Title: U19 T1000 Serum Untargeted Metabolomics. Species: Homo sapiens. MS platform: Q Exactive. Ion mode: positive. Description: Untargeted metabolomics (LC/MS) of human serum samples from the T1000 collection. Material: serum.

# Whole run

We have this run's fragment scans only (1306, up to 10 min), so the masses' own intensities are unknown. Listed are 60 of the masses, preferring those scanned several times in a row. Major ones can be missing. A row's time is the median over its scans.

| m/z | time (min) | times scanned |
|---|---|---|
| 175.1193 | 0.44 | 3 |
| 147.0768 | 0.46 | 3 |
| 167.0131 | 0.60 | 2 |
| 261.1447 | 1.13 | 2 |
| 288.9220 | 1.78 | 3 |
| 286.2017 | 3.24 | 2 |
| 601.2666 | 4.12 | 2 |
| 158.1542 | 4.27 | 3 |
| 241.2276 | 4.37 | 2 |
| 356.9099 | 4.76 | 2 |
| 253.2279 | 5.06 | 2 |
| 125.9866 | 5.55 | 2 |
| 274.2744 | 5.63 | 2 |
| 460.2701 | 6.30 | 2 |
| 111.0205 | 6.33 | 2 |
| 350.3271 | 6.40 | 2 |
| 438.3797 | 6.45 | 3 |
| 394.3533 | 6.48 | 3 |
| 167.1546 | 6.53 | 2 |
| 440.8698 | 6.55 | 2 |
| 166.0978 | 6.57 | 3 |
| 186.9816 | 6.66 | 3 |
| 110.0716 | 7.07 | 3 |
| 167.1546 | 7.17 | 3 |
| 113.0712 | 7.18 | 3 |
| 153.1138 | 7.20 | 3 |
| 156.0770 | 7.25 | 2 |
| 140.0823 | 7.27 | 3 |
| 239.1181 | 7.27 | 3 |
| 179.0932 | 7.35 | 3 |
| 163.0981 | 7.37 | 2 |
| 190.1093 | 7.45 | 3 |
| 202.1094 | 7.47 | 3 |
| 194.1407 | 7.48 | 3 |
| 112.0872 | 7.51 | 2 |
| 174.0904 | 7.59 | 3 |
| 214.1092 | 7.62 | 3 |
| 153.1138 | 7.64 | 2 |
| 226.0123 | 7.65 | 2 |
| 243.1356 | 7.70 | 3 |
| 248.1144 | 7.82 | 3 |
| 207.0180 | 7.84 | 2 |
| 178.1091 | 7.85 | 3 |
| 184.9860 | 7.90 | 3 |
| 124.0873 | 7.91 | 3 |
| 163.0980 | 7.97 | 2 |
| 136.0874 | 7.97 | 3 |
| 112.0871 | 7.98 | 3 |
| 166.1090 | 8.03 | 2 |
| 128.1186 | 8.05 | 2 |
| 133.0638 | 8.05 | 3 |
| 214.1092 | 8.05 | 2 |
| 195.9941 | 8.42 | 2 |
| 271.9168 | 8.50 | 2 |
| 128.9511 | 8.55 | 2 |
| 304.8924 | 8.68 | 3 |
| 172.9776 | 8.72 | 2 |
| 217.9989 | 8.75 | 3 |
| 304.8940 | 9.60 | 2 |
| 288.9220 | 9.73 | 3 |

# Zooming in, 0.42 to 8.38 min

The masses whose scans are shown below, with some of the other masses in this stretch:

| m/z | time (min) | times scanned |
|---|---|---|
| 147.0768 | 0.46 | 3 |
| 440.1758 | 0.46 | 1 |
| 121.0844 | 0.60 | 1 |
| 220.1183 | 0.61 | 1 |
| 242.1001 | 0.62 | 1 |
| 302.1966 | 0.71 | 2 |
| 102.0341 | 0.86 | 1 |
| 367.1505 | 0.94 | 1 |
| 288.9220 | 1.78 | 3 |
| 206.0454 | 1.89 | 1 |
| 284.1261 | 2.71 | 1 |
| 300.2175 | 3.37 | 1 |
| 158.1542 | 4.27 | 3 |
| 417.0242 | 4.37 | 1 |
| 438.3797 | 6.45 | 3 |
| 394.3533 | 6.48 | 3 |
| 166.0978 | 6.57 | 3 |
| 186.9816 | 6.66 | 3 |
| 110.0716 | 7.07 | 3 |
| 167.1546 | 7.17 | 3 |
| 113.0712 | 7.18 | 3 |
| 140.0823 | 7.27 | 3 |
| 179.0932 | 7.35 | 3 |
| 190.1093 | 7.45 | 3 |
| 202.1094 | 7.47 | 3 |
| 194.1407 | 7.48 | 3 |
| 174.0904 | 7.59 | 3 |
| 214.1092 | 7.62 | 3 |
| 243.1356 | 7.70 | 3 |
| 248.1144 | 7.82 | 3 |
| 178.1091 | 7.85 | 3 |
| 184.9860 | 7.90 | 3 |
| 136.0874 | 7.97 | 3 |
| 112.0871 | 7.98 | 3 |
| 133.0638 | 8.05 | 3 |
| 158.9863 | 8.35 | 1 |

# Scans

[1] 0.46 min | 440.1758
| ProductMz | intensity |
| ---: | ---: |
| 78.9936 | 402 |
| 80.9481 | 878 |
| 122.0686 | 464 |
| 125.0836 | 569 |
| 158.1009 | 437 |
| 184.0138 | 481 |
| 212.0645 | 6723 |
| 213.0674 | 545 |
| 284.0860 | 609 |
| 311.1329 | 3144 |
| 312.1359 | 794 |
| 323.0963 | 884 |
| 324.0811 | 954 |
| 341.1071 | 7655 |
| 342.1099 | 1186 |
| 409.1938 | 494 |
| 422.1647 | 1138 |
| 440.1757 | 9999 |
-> Likely formula C16H27N5O8 ([M+Na]+, ion C16H27N5NaO8+).
Chance of each structure for C16H27N5O8 [M+Na]+:
  CC(C)C(NC(=O)CNC(=O)C(CC(N)=O)NC(=O)CCC(N)C(=O)O)C(=O)O (in silico), p=0.11
  none of these, p=0.89
Peak assignments:
  122.0686 = C4H9N3Na+
  212.0645 = C6H11N3NaO4+
  284.0860 = C9H15N3NaO6+
  311.1329 = C11H20N4NaO5+
  323.0963 = C11H16N4NaO6+
  324.0811 = C11H15N3NaO7+
  341.1071 = C11H18N4NaO7+ loss of C5H9NO
  422.1647 = C16H25N5NaO7+ loss of H2O
  440.1757 = C16H27N5NaO8+ precursor

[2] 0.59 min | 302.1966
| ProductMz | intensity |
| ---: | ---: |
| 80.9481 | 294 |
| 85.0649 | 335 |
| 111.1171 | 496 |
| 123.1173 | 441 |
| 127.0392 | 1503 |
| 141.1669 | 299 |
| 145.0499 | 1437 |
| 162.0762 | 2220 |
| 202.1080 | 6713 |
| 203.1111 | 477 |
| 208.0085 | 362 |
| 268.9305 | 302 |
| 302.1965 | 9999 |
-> Likely CC1(C)CC(O)CC(C)(C)N1CCOC(=O)CCC(=O)O (C15H27NO5, [M+H]+).
Chance of each structure for C15H27NO5 [M+H]+:
  CC1(C)CC(O)CC(C)(C)N1CCOC(=O)CCC(=O)O, p=0.71
  none of these, p=0.29
Peak assignments:
  85.0649 = C5H9O+
  111.1171 = C8H15+
  123.1173 = C9H15+
  127.0392 = C6H7O3+
  145.0499 = C6H9O4+ (piece *CCOC(=O)CCC(=O)O)
  162.0762 = C6H12NO4+
  202.1080 = C9H16NO4+
  302.1965 = C15H28NO5+ precursor

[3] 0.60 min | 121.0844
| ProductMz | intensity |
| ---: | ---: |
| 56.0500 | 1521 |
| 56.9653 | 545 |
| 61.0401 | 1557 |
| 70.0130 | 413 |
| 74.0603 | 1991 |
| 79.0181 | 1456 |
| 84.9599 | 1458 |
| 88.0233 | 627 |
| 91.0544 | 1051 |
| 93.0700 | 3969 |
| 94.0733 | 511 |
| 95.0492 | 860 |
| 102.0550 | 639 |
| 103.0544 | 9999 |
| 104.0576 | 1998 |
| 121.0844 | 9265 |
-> The ion is C8H10N+. What was isolated is the M+1 isotope of that ion.

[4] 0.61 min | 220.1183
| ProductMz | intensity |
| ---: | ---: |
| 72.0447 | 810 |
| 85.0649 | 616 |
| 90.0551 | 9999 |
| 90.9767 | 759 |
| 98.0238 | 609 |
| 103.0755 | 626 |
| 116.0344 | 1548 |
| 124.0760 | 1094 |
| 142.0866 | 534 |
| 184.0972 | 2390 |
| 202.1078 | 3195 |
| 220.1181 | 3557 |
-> Level 2: pantothenic acid | C9H17NO5 | [M+H]+ | C(=O)(O)CCNC(=O)C(O)C(C)(C)CO A positional isomer or stereoisomer could give the same spectrum.
Peak assignments:
  72.0447 = C3H6NO+
  85.0649 = C5H9O+
  90.0551 = C3H8NO2+
  98.0238 = C4H4NO2+
  103.0755 = C5H11O2+ (piece *C(O)C(C)(C)CO)
  116.0344 = C4H6NO3+ (piece *C(=O)NCCC(=O)O)
  124.0760 = C7H10NO+
  142.0866 = C7H12NO2+ loss of C2H6O3
  184.0972 = C9H14NO3+ loss of 2 H2O
  202.1078 = C9H16NO4+ loss of H2O
  220.1181 = C9H18NO5+ precursor

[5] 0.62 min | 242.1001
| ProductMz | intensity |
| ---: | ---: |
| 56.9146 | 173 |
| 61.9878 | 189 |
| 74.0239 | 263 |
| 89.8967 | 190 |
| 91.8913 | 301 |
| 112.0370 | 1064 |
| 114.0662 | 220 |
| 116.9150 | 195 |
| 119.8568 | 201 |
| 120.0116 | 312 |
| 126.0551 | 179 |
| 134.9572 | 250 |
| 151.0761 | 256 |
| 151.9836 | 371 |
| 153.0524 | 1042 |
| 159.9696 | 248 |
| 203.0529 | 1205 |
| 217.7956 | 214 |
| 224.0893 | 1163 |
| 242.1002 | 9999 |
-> Comes out with scan 4, and the two masses fit one molecule, C9H17NO5, as [M+H]+ there and [M+Na]+ here. That would make the ion C9H17NNaO5+.
Peak assignments:
  74.0239 = C2H4NO2+
  112.0370 = C3H7NNaO2+
  126.0551 = C6H8NO2+
  151.0761 = C9H11O2+
  153.0524 = C6H10NaO3+ loss of C3H7NO2
  224.0893 = C9H15NNaO4+ loss of H2O
  242.1002 = C9H17NNaO5+ precursor

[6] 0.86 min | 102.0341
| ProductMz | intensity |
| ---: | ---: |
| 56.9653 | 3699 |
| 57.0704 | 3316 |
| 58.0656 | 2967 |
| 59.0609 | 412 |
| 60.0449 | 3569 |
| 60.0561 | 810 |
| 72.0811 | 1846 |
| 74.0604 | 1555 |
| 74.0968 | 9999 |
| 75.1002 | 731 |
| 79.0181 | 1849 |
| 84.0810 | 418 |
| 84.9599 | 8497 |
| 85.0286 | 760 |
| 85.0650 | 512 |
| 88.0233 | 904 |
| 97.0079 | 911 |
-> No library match. No confident formula.

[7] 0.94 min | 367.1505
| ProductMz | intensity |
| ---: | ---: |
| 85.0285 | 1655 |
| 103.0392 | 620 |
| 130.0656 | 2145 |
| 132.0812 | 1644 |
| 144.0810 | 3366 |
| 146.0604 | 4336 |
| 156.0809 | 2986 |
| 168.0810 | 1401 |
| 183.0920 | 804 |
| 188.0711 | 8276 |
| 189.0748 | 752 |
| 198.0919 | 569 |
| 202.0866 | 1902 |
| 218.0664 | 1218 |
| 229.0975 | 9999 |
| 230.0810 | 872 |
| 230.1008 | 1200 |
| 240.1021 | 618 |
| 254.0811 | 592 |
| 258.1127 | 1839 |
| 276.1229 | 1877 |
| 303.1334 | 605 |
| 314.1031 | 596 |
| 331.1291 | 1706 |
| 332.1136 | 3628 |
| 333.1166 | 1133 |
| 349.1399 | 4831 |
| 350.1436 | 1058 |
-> Tentative: 1-beta-D-Glucopyranosyl-L-tryptophan (C17H22N2O7, [M+H]+), NC(Cc1cn(C2OC(CO)C(O)C(O)C2O)c2ccccc12)C(=O)O, or a close isomer.
Peak assignments:
  85.0285 = C4H5O2+
  130.0656 = C9H8N+
  132.0812 = C9H10N+
  144.0810 = C10H10N+
  146.0604 = C9H8NO+
  156.0809 = C11H10N+
  168.0810 = C12H10N+
  183.0920 = C12H11N2+
  188.0711 = C11H10NO2+
  198.0919 = C13H12NO+
  202.0866 = C12H12NO2+
  218.0664 = C8H12NO6+
  229.0975 = C13H13N2O2+
  230.0810 = C13H12NO3+
  240.1021 = C15H14NO2+
  258.1127 = C15H16NO3+
  276.1229 = C15H18NO4+ loss of C2H5NO3
  314.1031 = C17H16NO5+ loss of 2 H2O + NH3
  332.1136 = C17H18NO6+ loss of H2O + NH3

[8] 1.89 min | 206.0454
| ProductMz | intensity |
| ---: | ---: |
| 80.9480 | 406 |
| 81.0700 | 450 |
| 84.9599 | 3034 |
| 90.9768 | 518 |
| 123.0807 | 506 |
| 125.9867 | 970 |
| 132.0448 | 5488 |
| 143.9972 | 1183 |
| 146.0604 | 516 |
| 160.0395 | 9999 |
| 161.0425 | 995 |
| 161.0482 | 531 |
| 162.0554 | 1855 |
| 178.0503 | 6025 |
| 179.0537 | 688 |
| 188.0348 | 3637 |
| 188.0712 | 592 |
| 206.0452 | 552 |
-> Tentatively xanthurenic acid, O=C(O)c1cc(O)c2cccc(O)c2n1 (C10H7NO4, [M+H]+).
Chance of each structure for C10H7NO4 [M+H]+:
  xanthurenic acid, O=C(O)c1cc(O)c2cccc(O)c2n1, p=0.61
  none of these, p=0.39
Peak assignments:
  132.0448 = C8H6NO+ loss of C2H2O3
  160.0395 = C9H6NO2+ loss of CH2O2
  162.0554 = C9H8NO2+ loss of CO2
  178.0503 = C9H8NO3+ loss of CO
  188.0348 = C10H6NO3+ loss of H2O
  206.0452 = C10H8NO4+ precursor

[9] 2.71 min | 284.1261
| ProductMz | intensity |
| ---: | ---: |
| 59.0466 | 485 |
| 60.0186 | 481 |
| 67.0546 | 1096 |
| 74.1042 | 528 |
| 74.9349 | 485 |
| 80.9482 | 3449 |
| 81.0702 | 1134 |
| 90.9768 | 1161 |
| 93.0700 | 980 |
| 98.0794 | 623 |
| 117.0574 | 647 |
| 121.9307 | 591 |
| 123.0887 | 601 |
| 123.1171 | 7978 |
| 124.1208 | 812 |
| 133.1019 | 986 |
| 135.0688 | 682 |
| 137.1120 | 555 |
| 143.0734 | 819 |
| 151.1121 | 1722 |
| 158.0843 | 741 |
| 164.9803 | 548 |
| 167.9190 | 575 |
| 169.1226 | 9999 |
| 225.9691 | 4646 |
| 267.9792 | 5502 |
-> The ion is C15H19NNaO3+. Another ion of the same compound would help confirm this.
Peak assignments:
  67.0546 = C5H7+
  81.0702 = C6H9+
  93.0700 = C7H9+
  123.1171 = C9H15+
  133.1019 = C10H13+
  151.1121 = C10H15O+
  169.1226 = C10H17O2+

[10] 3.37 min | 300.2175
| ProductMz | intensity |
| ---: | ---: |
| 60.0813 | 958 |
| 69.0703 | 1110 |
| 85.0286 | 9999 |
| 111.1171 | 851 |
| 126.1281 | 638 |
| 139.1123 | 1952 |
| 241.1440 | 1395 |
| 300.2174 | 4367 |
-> Lipid: CAR 9:1 (C16H29NO4, [M+H]+). The chain is known only by its carbons and double bonds.
Peak assignments:
  60.0813 = C3H10N+
  69.0703 = C5H9+
  85.0286 = C4H5O2+
  111.1171 = C8H15+
  126.1281 = C8H16N+
  139.1123 = C9H15O+
  241.1440 = C13H21O4+ loss of C3H9N
  300.2174 = C16H30NO4+ precursor

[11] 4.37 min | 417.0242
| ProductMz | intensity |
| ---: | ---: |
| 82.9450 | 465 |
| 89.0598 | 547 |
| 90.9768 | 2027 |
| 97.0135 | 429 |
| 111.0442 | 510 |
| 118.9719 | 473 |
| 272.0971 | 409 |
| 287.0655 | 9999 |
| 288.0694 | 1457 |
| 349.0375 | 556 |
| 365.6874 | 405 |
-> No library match. No confident formula. Fragments with one fitting formula: 111.0442 C6H7O2+, 89.0598 C4H9O2+.

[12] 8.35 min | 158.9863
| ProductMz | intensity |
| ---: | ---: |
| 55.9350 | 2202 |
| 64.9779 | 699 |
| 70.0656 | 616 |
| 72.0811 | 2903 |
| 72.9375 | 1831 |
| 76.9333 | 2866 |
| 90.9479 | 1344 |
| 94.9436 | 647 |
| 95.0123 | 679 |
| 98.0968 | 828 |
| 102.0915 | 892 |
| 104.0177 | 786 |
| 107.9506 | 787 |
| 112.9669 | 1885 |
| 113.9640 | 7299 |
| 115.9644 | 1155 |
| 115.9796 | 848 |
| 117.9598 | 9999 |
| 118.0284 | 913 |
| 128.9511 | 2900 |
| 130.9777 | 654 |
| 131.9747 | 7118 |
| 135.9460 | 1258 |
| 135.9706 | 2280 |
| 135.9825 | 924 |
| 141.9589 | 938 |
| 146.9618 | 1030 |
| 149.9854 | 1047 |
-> Likely inorganic or metal-containing ion.

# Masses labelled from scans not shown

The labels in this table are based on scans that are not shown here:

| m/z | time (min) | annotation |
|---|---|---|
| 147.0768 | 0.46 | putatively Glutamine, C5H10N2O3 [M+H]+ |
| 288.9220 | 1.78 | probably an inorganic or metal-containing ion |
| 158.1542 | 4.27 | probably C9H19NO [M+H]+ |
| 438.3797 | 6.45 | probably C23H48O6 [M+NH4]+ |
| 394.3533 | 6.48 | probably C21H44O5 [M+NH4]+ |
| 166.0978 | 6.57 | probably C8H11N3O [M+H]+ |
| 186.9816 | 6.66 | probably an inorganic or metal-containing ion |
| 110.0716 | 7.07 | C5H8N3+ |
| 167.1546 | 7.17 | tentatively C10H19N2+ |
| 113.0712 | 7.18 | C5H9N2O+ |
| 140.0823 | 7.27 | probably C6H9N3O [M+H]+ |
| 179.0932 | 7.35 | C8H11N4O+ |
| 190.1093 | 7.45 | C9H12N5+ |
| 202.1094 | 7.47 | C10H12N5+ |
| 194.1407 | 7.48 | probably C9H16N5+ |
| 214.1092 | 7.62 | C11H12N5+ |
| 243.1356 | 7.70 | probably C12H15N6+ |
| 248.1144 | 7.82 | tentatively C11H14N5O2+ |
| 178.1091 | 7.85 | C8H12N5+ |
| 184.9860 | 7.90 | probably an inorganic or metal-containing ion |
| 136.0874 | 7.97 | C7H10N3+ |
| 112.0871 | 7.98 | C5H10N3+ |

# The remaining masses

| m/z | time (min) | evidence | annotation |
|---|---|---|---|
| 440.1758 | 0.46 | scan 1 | probably C16H27N5O8 [M+Na]+ |
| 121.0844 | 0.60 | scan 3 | perhaps an isotope peak of C8H10N+ |
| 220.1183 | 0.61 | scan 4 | putatively pantothenic acid, C9H17NO5 [M+H]+ |
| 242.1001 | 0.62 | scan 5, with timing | probably [M+Na]+ of the molecule that gives 220.1183 (putatively pantothenic acid) |
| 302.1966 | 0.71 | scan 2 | likely CC1(C)CC(O)CC(C)(C)N1CCOC(=O)CCC(=O)O, C15H27NO5 [M+H]+, usually a lab contaminant |
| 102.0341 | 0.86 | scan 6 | unknown |
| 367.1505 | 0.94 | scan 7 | tentatively 1-beta-D-Glucopyranosyl-L-tryptophan or an isomer, C17H22N2O7 [M+H]+ |
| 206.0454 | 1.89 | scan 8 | tentatively xanthurenic acid, C10H7NO4 [M+H]+ |
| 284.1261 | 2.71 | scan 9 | probably C15H19NNaO3+ |
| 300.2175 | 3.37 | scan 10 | CAR 9:1, C16H29NO4 [M+H]+ |
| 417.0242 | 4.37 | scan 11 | unknown |
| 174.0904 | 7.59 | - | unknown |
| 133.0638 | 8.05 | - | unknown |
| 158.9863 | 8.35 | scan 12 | probably an inorganic or metal-containing ion |

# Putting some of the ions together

- At 0.61 min, 2 masses probably come from one molecule, putatively pantothenic acid (C9H17NO5): 220.1183 [M+H]+ and 242.1001 [M+Na]+.